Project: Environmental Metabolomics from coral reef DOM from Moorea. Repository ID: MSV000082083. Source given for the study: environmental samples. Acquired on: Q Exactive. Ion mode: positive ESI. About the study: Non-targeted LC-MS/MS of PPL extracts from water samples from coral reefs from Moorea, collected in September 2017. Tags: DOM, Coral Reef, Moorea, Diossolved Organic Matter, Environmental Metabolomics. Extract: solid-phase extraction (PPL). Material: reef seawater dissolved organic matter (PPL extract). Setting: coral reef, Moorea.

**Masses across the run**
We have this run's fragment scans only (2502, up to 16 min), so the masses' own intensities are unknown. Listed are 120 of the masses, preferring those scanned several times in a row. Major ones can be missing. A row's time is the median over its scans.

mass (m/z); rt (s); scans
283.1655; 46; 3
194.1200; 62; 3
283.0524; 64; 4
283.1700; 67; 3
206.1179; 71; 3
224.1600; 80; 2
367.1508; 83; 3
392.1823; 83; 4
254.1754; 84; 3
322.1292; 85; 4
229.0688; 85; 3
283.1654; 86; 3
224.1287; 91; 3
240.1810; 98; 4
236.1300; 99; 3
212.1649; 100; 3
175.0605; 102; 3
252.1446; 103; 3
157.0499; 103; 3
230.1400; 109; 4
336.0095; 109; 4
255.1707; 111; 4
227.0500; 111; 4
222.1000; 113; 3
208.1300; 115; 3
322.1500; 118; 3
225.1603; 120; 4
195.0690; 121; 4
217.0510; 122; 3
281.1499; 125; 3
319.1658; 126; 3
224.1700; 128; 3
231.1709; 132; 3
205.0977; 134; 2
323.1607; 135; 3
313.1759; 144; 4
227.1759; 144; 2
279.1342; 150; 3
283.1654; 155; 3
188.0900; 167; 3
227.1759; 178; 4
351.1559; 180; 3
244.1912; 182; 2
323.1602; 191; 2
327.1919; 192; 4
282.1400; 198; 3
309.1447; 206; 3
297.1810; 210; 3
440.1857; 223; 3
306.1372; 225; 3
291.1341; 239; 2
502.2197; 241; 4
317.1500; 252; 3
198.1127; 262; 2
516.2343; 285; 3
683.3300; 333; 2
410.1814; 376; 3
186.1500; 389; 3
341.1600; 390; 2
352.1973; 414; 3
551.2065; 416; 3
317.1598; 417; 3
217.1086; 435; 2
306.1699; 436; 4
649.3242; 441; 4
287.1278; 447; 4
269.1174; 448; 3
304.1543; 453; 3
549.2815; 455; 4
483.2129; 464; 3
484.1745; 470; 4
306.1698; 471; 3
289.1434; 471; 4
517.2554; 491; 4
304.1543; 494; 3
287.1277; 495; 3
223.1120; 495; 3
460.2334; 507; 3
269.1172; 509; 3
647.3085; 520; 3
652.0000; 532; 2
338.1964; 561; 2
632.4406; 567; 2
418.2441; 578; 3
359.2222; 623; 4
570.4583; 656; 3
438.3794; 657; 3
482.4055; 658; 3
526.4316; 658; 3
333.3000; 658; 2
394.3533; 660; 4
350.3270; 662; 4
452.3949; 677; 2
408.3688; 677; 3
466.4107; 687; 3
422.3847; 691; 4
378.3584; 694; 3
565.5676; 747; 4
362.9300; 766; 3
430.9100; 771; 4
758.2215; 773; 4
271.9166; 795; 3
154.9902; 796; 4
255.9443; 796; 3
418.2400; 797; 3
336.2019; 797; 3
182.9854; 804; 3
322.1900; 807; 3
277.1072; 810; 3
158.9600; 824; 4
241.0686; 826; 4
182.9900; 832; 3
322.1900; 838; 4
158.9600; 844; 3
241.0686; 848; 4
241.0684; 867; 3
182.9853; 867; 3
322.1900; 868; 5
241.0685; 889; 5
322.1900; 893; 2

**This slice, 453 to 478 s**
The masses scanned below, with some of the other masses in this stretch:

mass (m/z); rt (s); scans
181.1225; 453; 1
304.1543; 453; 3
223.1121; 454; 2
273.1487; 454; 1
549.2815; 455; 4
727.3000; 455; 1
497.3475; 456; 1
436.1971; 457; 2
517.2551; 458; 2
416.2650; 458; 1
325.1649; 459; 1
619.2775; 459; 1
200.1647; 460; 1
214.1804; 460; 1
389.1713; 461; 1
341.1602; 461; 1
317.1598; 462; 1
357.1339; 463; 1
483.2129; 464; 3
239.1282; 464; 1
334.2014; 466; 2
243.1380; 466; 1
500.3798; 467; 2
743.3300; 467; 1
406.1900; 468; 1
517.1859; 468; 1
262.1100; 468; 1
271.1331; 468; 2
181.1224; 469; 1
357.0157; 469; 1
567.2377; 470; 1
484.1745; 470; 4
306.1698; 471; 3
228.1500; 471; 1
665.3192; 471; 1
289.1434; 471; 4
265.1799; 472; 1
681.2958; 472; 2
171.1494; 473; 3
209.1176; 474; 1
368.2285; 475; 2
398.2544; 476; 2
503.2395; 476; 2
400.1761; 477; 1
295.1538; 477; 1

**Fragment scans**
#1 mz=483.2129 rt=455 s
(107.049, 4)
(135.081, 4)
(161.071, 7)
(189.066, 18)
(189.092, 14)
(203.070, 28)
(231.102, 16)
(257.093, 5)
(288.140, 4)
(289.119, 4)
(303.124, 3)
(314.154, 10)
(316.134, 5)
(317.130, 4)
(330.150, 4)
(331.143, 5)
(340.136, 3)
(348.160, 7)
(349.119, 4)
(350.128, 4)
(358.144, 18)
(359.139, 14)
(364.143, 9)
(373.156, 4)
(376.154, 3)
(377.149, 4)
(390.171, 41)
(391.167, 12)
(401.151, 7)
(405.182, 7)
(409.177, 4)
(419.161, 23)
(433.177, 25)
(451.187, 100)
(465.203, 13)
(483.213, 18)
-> Composition C26H31N2O7+; not identified further. Confidence 0.98.
Peak assignments:
- m/z 483.213 C26H31N2O7+ precursor
- m/z 465.203 C26H29N2O6+ loss of H2O
- m/z 451.187 C25H27N2O6+ loss of CH4O
- m/z 433.177 C25H25N2O5+
- m/z 419.161 C24H23N2O5+
- m/z 405.182 C24H25N2O4+ loss of C2H6O3
- m/z 401.151 C24H21N2O4+
- m/z 391.167 C23H23N2O4+ loss of C3H8O3
- m/z 390.171 C24H24NO4+ loss of C2H7NO3
- m/z 373.156 C23H21N2O3+
- m/z 358.144 C23H20NO3+
- m/z 348.160 C22H22NO3+ loss of C4H9NO4
- m/z 330.150 C22H20NO2+ loss of C4H11NO5
- m/z 317.130 C20H17N2O2+ loss of C6H14O5
- m/z 316.134 C21H18NO2+ loss of C5H13NO5
- m/z 314.154 C22H20NO+ loss of C4H11NO6
- m/z 257.093 C14H13N2O3+
- m/z 231.102 C14H15O3+
- m/z 203.070 C12H11O3+
- m/z 189.092 C12H13O2+
- m/z 189.066 C10H9N2O2+
- m/z 161.071 C9H9N2O+
- m/z 135.081 C9H11O+

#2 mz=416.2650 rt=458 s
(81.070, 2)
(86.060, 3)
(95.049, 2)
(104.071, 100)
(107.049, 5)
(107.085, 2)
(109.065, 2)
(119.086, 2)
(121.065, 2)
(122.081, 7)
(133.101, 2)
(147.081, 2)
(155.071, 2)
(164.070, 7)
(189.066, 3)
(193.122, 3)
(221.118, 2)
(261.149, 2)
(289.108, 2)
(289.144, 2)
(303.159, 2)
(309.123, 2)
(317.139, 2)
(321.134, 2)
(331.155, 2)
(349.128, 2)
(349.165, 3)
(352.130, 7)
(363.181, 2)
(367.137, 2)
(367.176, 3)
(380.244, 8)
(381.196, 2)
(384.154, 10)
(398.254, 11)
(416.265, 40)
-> Tentative composition C21H38NO7+. Confidence 0.63.
Peak assignments:
- m/z 416.265 C21H38NO7+ precursor
- m/z 398.254 C21H36NO6+ loss of H2O
- m/z 380.244 C21H34NO5+ loss of 2 H2O
- m/z 164.070 C9H10NO2+
- m/z 122.081 C4H12NO3+
- m/z 107.049 C7H7O+
- m/z 104.071 C4H10NO2+

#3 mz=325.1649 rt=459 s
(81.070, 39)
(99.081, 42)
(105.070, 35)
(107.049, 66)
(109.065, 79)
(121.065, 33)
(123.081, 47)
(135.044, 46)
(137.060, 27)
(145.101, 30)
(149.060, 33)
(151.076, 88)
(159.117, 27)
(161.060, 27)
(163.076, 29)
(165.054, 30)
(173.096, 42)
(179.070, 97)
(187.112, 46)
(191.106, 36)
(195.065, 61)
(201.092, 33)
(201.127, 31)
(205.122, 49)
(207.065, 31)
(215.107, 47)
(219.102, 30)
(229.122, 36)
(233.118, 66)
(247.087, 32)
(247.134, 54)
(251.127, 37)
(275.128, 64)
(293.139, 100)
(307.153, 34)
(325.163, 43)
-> Composition C17H25O6+; not identified further. Confidence 1.00.
Peak assignments:
- m/z 325.163 C17H25O6+ precursor
- m/z 307.153 C17H23O5+ loss of H2O
- m/z 293.139 C16H21O5+ loss of CH4O
- m/z 275.128 C16H19O4+
- m/z 251.127 C14H19O4+ loss of C3H6O2
- m/z 247.134 C15H19O3+ loss of C2H6O3
- m/z 233.118 C14H17O3+ loss of C3H8O3
- m/z 229.122 C15H17O2+
- m/z 219.102 C13H15O3+ loss of C4H10O3
- m/z 215.107 C14H15O2+
- m/z 207.065 C11H11O4+ loss of C6H14O2
- m/z 205.122 C13H17O2+ loss of C4H8O4
- m/z 201.127 C14H17O+ loss of C3H8O5
- m/z 195.065 C10H11O4+ loss of C7H14O2
- m/z 191.106 C12H15O2+ loss of C5H10O4
- m/z 187.112 C13H15O+ loss of C4H10O5
- m/z 179.070 C10H11O3+ loss of C7H14O3
- m/z 173.096 C12H13O+ loss of C5H12O5
- m/z 165.054 C9H9O3+ loss of C8H16O3
- m/z 163.076 C10H11O2+ loss of C7H14O4
- m/z 161.060 C10H9O2+ loss of C7H16O4
- m/z 159.117 C12H15+ loss of C5H10O6
- m/z 151.076 C9H11O2+ loss of C8H14O4
- m/z 149.060 C9H9O2+ loss of C8H16O4
- m/z 145.101 C11H13+ loss of C6H12O6
- m/z 137.060 C8H9O2+ loss of C9H16O4
- m/z 135.044 C8H7O2+ loss of C9H18O4
- m/z 123.081 C8H11O+
- m/z 121.065 C8H9O+
- m/z 109.065 C7H9O+
- m/z 107.049 C7H7O+
- m/z 105.070 C8H9+
- m/z 99.081 C6H11O+
- m/z 81.070 C6H9+

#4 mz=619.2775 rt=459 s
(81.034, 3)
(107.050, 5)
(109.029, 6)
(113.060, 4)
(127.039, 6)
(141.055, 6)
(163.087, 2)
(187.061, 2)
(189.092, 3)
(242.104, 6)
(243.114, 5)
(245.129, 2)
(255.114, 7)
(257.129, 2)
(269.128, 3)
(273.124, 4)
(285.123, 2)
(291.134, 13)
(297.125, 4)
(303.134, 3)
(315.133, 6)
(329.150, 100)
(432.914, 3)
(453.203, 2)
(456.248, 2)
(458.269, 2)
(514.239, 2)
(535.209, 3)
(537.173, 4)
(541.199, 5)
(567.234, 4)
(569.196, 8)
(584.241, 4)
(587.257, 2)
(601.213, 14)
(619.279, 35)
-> Low-mass fragments fit 141.055 C7H9O3+, 127.039 C6H7O3+, 109.029 C6H5O2+. No formula scored well. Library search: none.

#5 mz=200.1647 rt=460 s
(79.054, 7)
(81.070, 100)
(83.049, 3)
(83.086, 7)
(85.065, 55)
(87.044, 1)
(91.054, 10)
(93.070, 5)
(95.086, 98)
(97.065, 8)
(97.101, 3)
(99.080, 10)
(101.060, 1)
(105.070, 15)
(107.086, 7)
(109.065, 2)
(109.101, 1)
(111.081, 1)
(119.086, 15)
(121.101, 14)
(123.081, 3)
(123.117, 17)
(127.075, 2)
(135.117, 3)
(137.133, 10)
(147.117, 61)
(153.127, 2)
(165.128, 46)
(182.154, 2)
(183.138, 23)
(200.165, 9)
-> Composition C11H22NO2+; not identified further. Confidence 0.96.
Peak assignments:
- m/z 200.165 C11H22NO2+ precursor
- m/z 183.138 C11H19O2+ loss of NH3
- m/z 165.128 C11H17O+ loss of H2O + NH3
- m/z 147.117 C11H15+ loss of 2 H2O + NH3
- m/z 137.133 C10H17+ loss of CH5NO2
- m/z 123.117 C9H15+ loss of C2H7NO2
- m/z 121.101 C9H13+
- m/z 119.086 C9H11+
- m/z 107.086 C8H11+
- m/z 105.070 C8H9+
- m/z 99.080 C6H11O+ loss of C5H11NO
- m/z 97.065 C6H9O+ loss of C5H13NO
- m/z 95.086 C7H11+ loss of C4H11NO2
- m/z 93.070 C7H9+
- m/z 91.054 C7H7+
- m/z 85.065 C5H9O+ loss of C6H13NO
- m/z 83.086 C6H11+ loss of C5H11NO2
- m/z 81.070 C6H9+ loss of C5H13NO2
- m/z 79.054 C6H7+

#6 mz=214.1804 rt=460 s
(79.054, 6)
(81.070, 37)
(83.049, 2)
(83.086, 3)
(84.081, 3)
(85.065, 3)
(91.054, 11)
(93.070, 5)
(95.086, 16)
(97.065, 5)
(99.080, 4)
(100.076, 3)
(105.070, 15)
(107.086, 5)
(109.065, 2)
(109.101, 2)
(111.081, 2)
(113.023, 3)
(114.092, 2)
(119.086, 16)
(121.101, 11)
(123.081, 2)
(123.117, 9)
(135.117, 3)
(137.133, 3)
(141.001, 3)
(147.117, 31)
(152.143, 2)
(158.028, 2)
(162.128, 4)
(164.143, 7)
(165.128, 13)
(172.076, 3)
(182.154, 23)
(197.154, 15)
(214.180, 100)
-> Composition C12H24NO2+; not identified further. Confidence 1.00.
Peak assignments:
- m/z 214.180 C12H24NO2+ precursor
- m/z 197.154 C12H21O2+ loss of NH3
- m/z 182.154 C11H20NO+ loss of CH4O
- m/z 165.128 C11H17O+
- m/z 164.143 C11H18N+
- m/z 162.128 C11H16N+
- m/z 152.143 C10H18N+ loss of C2H6O2
- m/z 147.117 C11H15+
- m/z 137.133 C10H17+ loss of C2H7NO2
- m/z 135.117 C10H15+
- m/z 123.117 C9H15+ loss of C3H9NO2
- m/z 121.101 C9H13+
- m/z 119.086 C9H11+
- m/z 114.092 C6H12NO+ loss of C6H12O
- m/z 111.081 C7H11O+ loss of C5H13NO
- m/z 109.101 C8H13+ loss of C4H11NO2
- m/z 109.065 C7H9O+
- m/z 107.086 C8H11+
- m/z 105.070 C8H9+
- m/z 100.076 C5H10NO+ loss of C7H14O
- m/z 99.080 C6H11O+ loss of C6H13NO
- m/z 97.065 C6H9O+ loss of C6H15NO
- m/z 95.086 C7H11+ loss of C5H13NO2
- m/z 93.070 C7H9+
- m/z 91.054 C7H7+
- m/z 85.065 C5H9O+ loss of C7H15NO
- m/z 84.081 C5H10N+ loss of C7H14O2
- m/z 83.086 C6H11+ loss of C6H13NO2
- m/z 83.049 C5H7O+ loss of C7H17NO
- m/z 81.070 C6H9+ loss of C6H15NO2
- m/z 79.054 C6H7+

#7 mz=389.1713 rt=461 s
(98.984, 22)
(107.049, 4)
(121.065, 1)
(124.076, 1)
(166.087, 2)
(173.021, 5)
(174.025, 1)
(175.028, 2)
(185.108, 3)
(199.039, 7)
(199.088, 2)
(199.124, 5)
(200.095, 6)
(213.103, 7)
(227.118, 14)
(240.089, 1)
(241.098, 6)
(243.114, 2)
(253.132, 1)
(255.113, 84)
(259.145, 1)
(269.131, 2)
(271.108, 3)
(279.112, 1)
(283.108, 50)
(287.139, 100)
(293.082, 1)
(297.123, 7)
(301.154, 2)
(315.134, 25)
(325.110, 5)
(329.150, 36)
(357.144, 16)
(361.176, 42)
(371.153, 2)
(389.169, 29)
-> C20H25N2O6+; most likely C20H24N2O6 as [M+H]+. No structure assigned. Confidence 0.89.
Peak assignments:
- m/z 389.169 C20H25N2O6+ precursor
- m/z 361.176 C19H25N2O5+ loss of CO
- m/z 357.144 C19H21N2O5+ loss of CH4O
- m/z 329.150 C18H21N2O4+ loss of C2H4O2
- m/z 315.134 C17H19N2O4+ loss of C3H6O2
- m/z 287.139 C16H19N2O3+ loss of C4H6O3
- m/z 283.108 C16H15N2O3+ loss of C4H10O3
- m/z 255.113 C15H15N2O2+ loss of C5H10O4
- m/z 241.098 C14H13N2O2+ loss of C6H12O4
- m/z 227.118 C14H15N2O+ loss of C6H10O5
- m/z 213.103 C13H13N2O+ loss of C7H12O5
- m/z 199.124 C13H15N2+ loss of C7H10O6
- m/z 199.039 C12H7O3+ loss of C8H18N2O3
- m/z 107.049 C7H7O+

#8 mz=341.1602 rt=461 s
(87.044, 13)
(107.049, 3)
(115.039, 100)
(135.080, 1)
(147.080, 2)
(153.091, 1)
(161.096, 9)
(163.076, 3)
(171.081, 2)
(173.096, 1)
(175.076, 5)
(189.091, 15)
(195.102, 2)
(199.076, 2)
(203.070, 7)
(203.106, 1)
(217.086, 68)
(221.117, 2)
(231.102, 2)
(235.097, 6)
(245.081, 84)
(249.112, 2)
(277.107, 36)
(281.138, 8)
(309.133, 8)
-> Tentative composition C17H25O7+. This ion alone may not settle the call. Confidence 0.52.
Peak assignments:
- m/z 309.133 C16H21O6+ loss of CH4O
- m/z 281.138 C15H21O5+ loss of C2H4O2
- m/z 277.107 C15H17O5+
- m/z 245.081 C14H13O4+
- m/z 235.097 C13H15O4+ loss of C4H10O3
- m/z 189.091 C12H13O2+ loss of C5H12O5
- m/z 175.076 C11H11O2+ loss of C6H14O5
- m/z 161.096 C11H13O+ loss of C6H12O6
- m/z 115.039 C5H7O3+
- m/z 87.044 C4H7O2+

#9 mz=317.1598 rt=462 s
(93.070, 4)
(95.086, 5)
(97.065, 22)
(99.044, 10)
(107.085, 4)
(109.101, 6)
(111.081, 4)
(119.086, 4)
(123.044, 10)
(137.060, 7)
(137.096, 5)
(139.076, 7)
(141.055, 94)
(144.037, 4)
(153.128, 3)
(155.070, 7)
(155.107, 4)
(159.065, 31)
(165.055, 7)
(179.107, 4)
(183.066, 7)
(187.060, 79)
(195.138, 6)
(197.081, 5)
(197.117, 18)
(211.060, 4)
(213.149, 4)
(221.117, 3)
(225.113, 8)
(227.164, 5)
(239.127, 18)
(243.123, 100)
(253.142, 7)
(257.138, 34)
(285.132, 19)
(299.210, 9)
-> C15H25O7+; most likely C15H24O7 as [M+H]+. No structure assigned. Confidence 0.90.
Peak assignments:
- m/z 257.138 C13H21O5+ loss of C2H4O2
- m/z 243.123 C12H19O5+ loss of C3H6O2
- m/z 239.127 C13H19O4+ loss of C2H6O3
- m/z 227.164 C13H23O3+ loss of C2H2O4
- m/z 225.113 C12H17O4+ loss of C3H8O3
- m/z 213.149 C12H21O3+ loss of C3H4O4
- m/z 197.117 C11H17O3+ loss of C4H8O4
- m/z 197.081 C10H13O4+ loss of C5H12O3
- m/z 195.138 C12H19O2+ loss of C3H6O5
- m/z 187.060 C8H11O5+ loss of C7H14O2
- m/z 183.066 C9H11O4+ loss of C6H14O3
- m/z 179.107 C11H15O2+ loss of C4H10O5
- m/z 165.055 C9H9O3+
- m/z 159.065 C7H11O4+ loss of C8H14O3
- m/z 155.070 C8H11O3+ loss of C7H14O4
- m/z 141.055 C7H9O3+ loss of C8H16O4
- m/z 139.076 C8H11O2+ loss of C7H14O5
- m/z 137.096 C9H13O+ loss of C6H12O6
- m/z 137.060 C8H9O2+ loss of C7H16O5
- m/z 123.044 C7H7O2+ loss of C8H18O5
- m/z 111.081 C7H11O+
- m/z 109.101 C8H13+
- m/z 107.085 C8H11+
- m/z 99.044 C5H7O2+
- m/z 97.065 C6H9O+
- m/z 95.086 C7H11+
- m/z 93.070 C7H9+

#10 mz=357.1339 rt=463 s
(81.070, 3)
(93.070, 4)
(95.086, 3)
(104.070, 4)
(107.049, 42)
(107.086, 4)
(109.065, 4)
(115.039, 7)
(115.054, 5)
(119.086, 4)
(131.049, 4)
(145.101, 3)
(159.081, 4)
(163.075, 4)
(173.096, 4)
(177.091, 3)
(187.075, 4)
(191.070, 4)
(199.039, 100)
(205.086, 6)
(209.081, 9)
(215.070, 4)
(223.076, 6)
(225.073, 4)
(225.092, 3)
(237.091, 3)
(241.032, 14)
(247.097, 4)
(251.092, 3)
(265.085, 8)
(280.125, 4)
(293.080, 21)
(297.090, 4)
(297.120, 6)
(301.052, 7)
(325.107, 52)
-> Tentative composition C20H21O6+. Confidence 0.61.
Peak assignments:
- m/z 325.107 C19H17O5+ loss of CH4O
- m/z 265.085 C17H13O3+ loss of C3H8O3
- m/z 223.076 C15H11O2+ loss of C5H10O4
- m/z 209.081 C11H13O4+ loss of C9H8O2
- m/z 205.086 C12H13O3+ loss of C8H8O3
- m/z 199.039 C12H7O3+ loss of C8H14O3
- m/z 115.054 C9H7+
- m/z 115.039 C5H7O3+
- m/z 109.065 C7H9O+
- m/z 107.086 C8H11+
- m/z 107.049 C7H7O+
- m/z 93.070 C7H9+

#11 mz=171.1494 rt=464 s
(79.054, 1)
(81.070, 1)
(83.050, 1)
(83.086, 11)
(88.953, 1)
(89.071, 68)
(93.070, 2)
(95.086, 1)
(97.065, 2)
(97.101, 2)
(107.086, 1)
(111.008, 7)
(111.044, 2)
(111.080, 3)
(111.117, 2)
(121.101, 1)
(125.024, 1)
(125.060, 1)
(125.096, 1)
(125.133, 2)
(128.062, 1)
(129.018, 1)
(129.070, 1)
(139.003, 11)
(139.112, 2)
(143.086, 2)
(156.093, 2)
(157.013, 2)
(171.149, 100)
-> C9H19N2O+; most likely C9H18N2O as [M+H]+. No structure assigned. Confidence 0.88.
Chance of each structure for C9H18N2O [M+H]+:
- 2-amino-N-cyclohexylpropanamide, CC(N)C(=O)NC1CCCCC1, p=0.07
- 2-(methylamino)-N-(1-methylcyclopentyl)acetamide, CNCC(=O)NC1(C)CCCC1, p=0.04
- 1-Cyclohexyl-3-ethylurea, CCNC(=O)NC1CCCCC1, p=0.04
- none of these, p=0.85
Peak assignments:
- m/z 171.149 C9H19N2O+ precursor
- m/z 111.080 C7H11O+ loss of C2H8N2
- m/z 89.071 C3H9N2O+ loss of C6H10
- m/z 83.086 C6H11+ loss of C3H8N2O

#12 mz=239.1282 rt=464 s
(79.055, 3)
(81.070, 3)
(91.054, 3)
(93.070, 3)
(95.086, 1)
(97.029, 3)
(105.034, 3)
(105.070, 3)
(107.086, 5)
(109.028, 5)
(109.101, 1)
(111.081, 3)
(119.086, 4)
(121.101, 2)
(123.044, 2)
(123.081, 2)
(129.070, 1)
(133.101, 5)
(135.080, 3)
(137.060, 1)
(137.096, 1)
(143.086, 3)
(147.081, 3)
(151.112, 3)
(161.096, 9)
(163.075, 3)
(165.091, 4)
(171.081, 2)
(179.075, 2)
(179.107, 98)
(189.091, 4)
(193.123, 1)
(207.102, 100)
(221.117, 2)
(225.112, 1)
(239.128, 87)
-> Composition C13H19O4+; not identified further. Confidence 1.00.
Peak assignments:
- m/z 239.128 C13H19O4+ precursor
- m/z 207.102 C12H15O3+ loss of CH4O
- m/z 189.091 C12H13O2+
- m/z 179.107 C11H15O2+ loss of C2H4O2
- m/z 165.091 C10H13O2+ loss of C3H6O2
- m/z 161.096 C11H13O+ loss of C2H6O3
- m/z 133.101 C10H13+ loss of C3H6O4
- m/z 119.086 C9H11+ loss of C4H8O4
- m/z 109.028 C6H5O2+ loss of C7H14O2
- m/z 107.086 C8H11+ loss of C5H8O4

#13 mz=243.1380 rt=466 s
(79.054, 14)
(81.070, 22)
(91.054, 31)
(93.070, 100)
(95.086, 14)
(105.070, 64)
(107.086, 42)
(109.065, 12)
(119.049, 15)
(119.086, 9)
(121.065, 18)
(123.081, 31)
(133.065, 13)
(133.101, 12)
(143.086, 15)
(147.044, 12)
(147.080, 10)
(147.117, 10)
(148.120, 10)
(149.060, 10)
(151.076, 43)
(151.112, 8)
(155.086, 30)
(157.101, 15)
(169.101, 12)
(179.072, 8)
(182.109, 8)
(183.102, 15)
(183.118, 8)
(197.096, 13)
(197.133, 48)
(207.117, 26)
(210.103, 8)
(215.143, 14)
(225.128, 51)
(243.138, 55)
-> Composition C16H19O2+; not identified further. Confidence 1.00.
Peak assignments:
- m/z 243.138 C16H19O2+ precursor
- m/z 225.128 C16H17O+ loss of H2O
- m/z 215.143 C15H19O+ loss of CO
- m/z 207.117 C16H15+ loss of 2 H2O
- m/z 197.133 C15H17+ loss of CH2O2
- m/z 197.096 C14H13O+ loss of C2H6O
- m/z 183.118 C14H15+ loss of C2H4O2
- m/z 169.101 C13H13+ loss of C3H6O2
- m/z 157.101 C12H13+ loss of C4H6O2
- m/z 155.086 C12H11+ loss of C4H8O2
- m/z 151.112 C10H15O+ loss of C6H4O
- m/z 151.076 C9H11O2+ loss of C7H8
- m/z 149.060 C9H9O2+ loss of C7H10
- m/z 147.117 C11H15+ loss of C5H4O2
- m/z 147.080 C10H11O+ loss of C6H8O
- m/z 147.044 C9H7O2+ loss of C7H12
- m/z 143.086 C11H11+ loss of C5H8O2
- m/z 133.101 C10H13+ loss of C6H6O2
- m/z 133.065 C9H9O+ loss of C7H10O
- m/z 123.081 C8H11O+ loss of C8H8O
- m/z 121.065 C8H9O+ loss of C8H10O
- m/z 119.086 C9H11+ loss of C7H8O2
- m/z 119.049 C8H7O+ loss of C8H12O
- m/z 109.065 C7H9O+ loss of C9H10O
- m/z 107.086 C8H11+ loss of C8H8O2
- m/z 105.070 C8H9+ loss of C8H10O2
- m/z 95.086 C7H11+ loss of C9H8O2
- m/z 93.070 C7H9+ loss of C9H10O2
- m/z 91.054 C7H7+ loss of C9H12O2
- m/z 81.070 C6H9+ loss of C10H10O2
- m/z 79.054 C6H7+ loss of C10H12O2

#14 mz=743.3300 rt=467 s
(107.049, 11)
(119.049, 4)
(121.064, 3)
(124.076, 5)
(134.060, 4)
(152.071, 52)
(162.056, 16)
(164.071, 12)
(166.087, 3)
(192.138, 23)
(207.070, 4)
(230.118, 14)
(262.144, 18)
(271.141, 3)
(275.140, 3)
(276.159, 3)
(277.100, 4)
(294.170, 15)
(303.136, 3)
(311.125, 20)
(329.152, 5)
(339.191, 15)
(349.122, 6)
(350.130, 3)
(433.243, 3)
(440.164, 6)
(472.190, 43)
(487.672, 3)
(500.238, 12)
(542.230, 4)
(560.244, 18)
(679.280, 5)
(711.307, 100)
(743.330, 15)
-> Low-mass fragments fit 152.071 C8H10NO2+, 107.049 C7H7O+. No formula scored well. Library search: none.

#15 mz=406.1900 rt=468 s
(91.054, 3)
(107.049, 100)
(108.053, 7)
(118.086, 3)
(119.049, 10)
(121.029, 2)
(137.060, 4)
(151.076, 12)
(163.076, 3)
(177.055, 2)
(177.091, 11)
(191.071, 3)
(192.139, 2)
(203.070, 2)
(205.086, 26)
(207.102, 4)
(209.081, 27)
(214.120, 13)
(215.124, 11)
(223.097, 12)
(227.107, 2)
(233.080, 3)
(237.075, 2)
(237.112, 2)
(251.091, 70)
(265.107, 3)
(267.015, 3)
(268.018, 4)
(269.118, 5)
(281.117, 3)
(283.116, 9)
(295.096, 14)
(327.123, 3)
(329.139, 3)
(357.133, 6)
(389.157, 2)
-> Low-mass fragments fit 151.076 C9H11O2+, 107.049 C7H7O+. No formula scored well. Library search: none.

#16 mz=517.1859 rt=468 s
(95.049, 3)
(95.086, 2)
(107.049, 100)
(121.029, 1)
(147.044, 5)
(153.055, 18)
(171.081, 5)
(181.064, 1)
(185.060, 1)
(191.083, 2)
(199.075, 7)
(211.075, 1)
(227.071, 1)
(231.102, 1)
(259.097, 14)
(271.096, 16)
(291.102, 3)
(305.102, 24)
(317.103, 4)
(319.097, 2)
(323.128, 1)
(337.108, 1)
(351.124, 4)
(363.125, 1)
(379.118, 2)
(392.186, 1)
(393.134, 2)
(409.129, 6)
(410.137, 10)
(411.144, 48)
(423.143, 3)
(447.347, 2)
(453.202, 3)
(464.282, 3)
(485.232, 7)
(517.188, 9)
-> C30H29O8+; most likely C30H28O8 as [M+H]+. No structure assigned. Confidence 0.82.
Peak assignments:
- m/z 517.188 C30H29O8+ precursor
- m/z 411.144 C23H23O7+ loss of C7H6O
- m/z 409.129 C23H21O7+ loss of C7H8O
- m/z 351.124 C21H19O5+ loss of C9H10O3
- m/z 305.102 C16H17O6+
- m/z 271.096 C16H15O4+
- m/z 259.097 C15H15O4+
- m/z 199.075 C13H11O2+
- m/z 171.081 C12H11O+
- m/z 153.055 C8H9O3+
- m/z 147.044 C9H7O2+
- m/z 107.049 C7H7O+

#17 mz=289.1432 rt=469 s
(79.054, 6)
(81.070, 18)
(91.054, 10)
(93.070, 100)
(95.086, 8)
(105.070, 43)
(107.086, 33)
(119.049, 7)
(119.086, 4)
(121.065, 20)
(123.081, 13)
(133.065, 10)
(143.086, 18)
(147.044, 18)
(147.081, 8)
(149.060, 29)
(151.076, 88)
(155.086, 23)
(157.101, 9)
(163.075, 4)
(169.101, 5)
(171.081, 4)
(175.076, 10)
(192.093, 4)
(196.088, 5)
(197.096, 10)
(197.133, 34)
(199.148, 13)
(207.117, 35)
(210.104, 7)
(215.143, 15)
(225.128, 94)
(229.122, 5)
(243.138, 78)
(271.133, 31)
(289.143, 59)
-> Composition C17H21O4+; not identified further. Confidence 1.00.
Peak assignments:
- m/z 289.143 C17H21O4+ precursor
- m/z 271.133 C17H19O3+ loss of H2O
- m/z 243.138 C16H19O2+ loss of CH2O2
- m/z 229.122 C15H17O2+ loss of C2H4O2
- m/z 225.128 C16H17O+ loss of CH2O2 + H2O
- m/z 215.143 C15H19O+ loss of C2H2O3
- m/z 207.117 C16H15+
- m/z 199.148 C15H19+ loss of C2H2O4
- m/z 197.133 C15H17+ loss of C2H4O4
- m/z 197.096 C14H13O+ loss of C3H8O3
- m/z 175.076 C11H11O2+ loss of C6H10O2
- m/z 171.081 C12H11O+ loss of C5H10O3
- m/z 169.101 C13H13+ loss of C4H8O4
- m/z 163.075 C10H11O2+ loss of C7H10O2
- m/z 157.101 C12H13+ loss of C5H8O4
- m/z 155.086 C12H11+ loss of C5H10O4
- m/z 151.076 C9H11O2+ loss of C8H10O2
- m/z 149.060 C9H9O2+ loss of C8H12O2
- m/z 147.081 C10H11O+ loss of C7H10O3
- m/z 147.044 C9H7O2+ loss of C8H14O2
- m/z 143.086 C11H11+ loss of C6H10O4
- m/z 133.065 C9H9O+ loss of C8H12O3
- m/z 123.081 C8H11O+ loss of C9H10O3
- m/z 121.065 C8H9O+ loss of C9H12O3
- m/z 119.086 C9H11+ loss of C8H10O4
- m/z 119.049 C8H7O+ loss of C9H14O3
- m/z 107.086 C8H11+ loss of C9H10O4
- m/z 105.070 C8H9+ loss of C9H12O4
- m/z 95.086 C7H11+ loss of C10H10O4
- m/z 93.070 C7H9+ loss of C10H12O4
- m/z 91.054 C7H7+ loss of C10H14O4
- m/z 81.070 C6H9+
- m/z 79.054 C6H7+

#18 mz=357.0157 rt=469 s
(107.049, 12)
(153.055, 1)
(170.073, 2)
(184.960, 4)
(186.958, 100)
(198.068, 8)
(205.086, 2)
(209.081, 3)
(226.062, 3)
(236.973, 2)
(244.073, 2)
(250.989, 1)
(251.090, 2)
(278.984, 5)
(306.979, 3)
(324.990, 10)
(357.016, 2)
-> Precursor loses CH4O to 324.990. Low-mass fragments fit 107.049 C7H7O+. Ranked ion formulas (unconfirmed): C14H10N2NaO6S+ 0.15. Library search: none.

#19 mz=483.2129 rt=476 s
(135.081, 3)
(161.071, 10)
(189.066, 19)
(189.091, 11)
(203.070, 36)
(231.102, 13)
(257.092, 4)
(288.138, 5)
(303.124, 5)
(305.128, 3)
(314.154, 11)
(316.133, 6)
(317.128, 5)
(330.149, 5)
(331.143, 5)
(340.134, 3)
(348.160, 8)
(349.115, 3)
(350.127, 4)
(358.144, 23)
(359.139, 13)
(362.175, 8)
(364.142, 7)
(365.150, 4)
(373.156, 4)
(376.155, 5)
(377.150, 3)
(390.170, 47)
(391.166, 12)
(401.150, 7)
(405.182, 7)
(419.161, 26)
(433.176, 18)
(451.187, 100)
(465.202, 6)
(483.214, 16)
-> C26H31N2O7+; most likely C26H30N2O7 as [M+H]+. No structure assigned. Confidence 0.94.
Peak assignments:
- m/z 483.214 C26H31N2O7+ precursor
- m/z 465.202 C26H29N2O6+ loss of H2O
- m/z 451.187 C25H27N2O6+ loss of CH4O
- m/z 433.176 C25H25N2O5+
- m/z 419.161 C24H23N2O5+
- m/z 405.182 C24H25N2O4+ loss of C2H6O3
- m/z 401.150 C24H21N2O4+
- m/z 391.166 C23H23N2O4+ loss of C3H8O3
- m/z 390.170 C24H24NO4+ loss of C2H7NO3
- m/z 376.155 C23H22NO4+ loss of C3H9NO3
- m/z 362.175 C23H24NO3+ loss of C3H7NO4
- m/z 358.144 C23H20NO3+
- m/z 348.160 C22H22NO3+ loss of C4H9NO4
- m/z 330.149 C22H20NO2+ loss of C4H11NO5
- m/z 317.128 C20H17N2O2+ loss of C6H14O5
- m/z 316.133 C21H18NO2+ loss of C5H13NO5
- m/z 314.154 C22H20NO+ loss of C4H11NO6
- m/z 288.138 C20H18NO+ loss of C6H13NO6
- m/z 257.092 C14H13N2O3+
- m/z 231.102 C14H15O3+
- m/z 203.070 C12H11O3+
- m/z 189.091 C12H13O2+
- m/z 189.066 C10H9N2O2+
- m/z 161.071 C9H9N2O+

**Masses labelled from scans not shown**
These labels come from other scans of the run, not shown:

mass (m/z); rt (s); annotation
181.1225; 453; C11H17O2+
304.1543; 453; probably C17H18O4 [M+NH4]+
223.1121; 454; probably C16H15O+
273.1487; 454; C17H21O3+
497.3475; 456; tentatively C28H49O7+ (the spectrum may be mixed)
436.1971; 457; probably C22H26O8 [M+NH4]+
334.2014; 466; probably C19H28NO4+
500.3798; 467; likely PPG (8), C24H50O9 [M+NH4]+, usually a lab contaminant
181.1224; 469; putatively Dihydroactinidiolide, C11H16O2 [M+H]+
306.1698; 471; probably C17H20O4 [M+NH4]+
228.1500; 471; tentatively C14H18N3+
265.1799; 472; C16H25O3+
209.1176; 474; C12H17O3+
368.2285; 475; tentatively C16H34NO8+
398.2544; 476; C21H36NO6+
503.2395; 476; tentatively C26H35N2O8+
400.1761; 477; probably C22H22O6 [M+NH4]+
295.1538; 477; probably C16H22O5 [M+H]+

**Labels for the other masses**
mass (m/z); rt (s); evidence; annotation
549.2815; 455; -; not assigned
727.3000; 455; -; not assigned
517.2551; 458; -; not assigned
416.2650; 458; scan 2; tentatively C21H38NO7+
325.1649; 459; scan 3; C17H25O6+
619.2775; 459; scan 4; not assigned
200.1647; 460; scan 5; C11H22NO2+
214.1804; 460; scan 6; C12H24NO2+
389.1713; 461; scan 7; probably C20H24N2O6 [M+H]+
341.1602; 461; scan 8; tentatively C17H25O7+
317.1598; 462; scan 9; probably C15H24O7 [M+H]+
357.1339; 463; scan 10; tentatively C20H21O6+
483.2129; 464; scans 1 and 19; probably C26H30N2O7 [M+H]+
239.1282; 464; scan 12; C13H19O4+
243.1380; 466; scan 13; C16H19O2+
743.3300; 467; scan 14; not assigned
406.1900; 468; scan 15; not assigned
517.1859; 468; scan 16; probably C30H28O8 [M+H]+
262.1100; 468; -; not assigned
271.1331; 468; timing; probably [M+H-H2O]+ of the molecule that gives 306.1698 (C17H20O4)
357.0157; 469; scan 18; not assigned
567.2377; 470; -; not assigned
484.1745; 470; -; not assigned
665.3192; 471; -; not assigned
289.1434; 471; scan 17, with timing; probably [M+H]+ of the molecule that gives 306.1698 (C17H20O4)
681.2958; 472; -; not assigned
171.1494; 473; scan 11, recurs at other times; probably C9H18N2O [M+H]+ (perhaps background, or a peak's tail)

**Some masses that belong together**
- At 471 s, 3 masses probably come from one molecule, C17H20O4: 306.1698 [M+NH4]+, 289.1434 [M+H]+ and 271.1331 [M+H-H2O]+.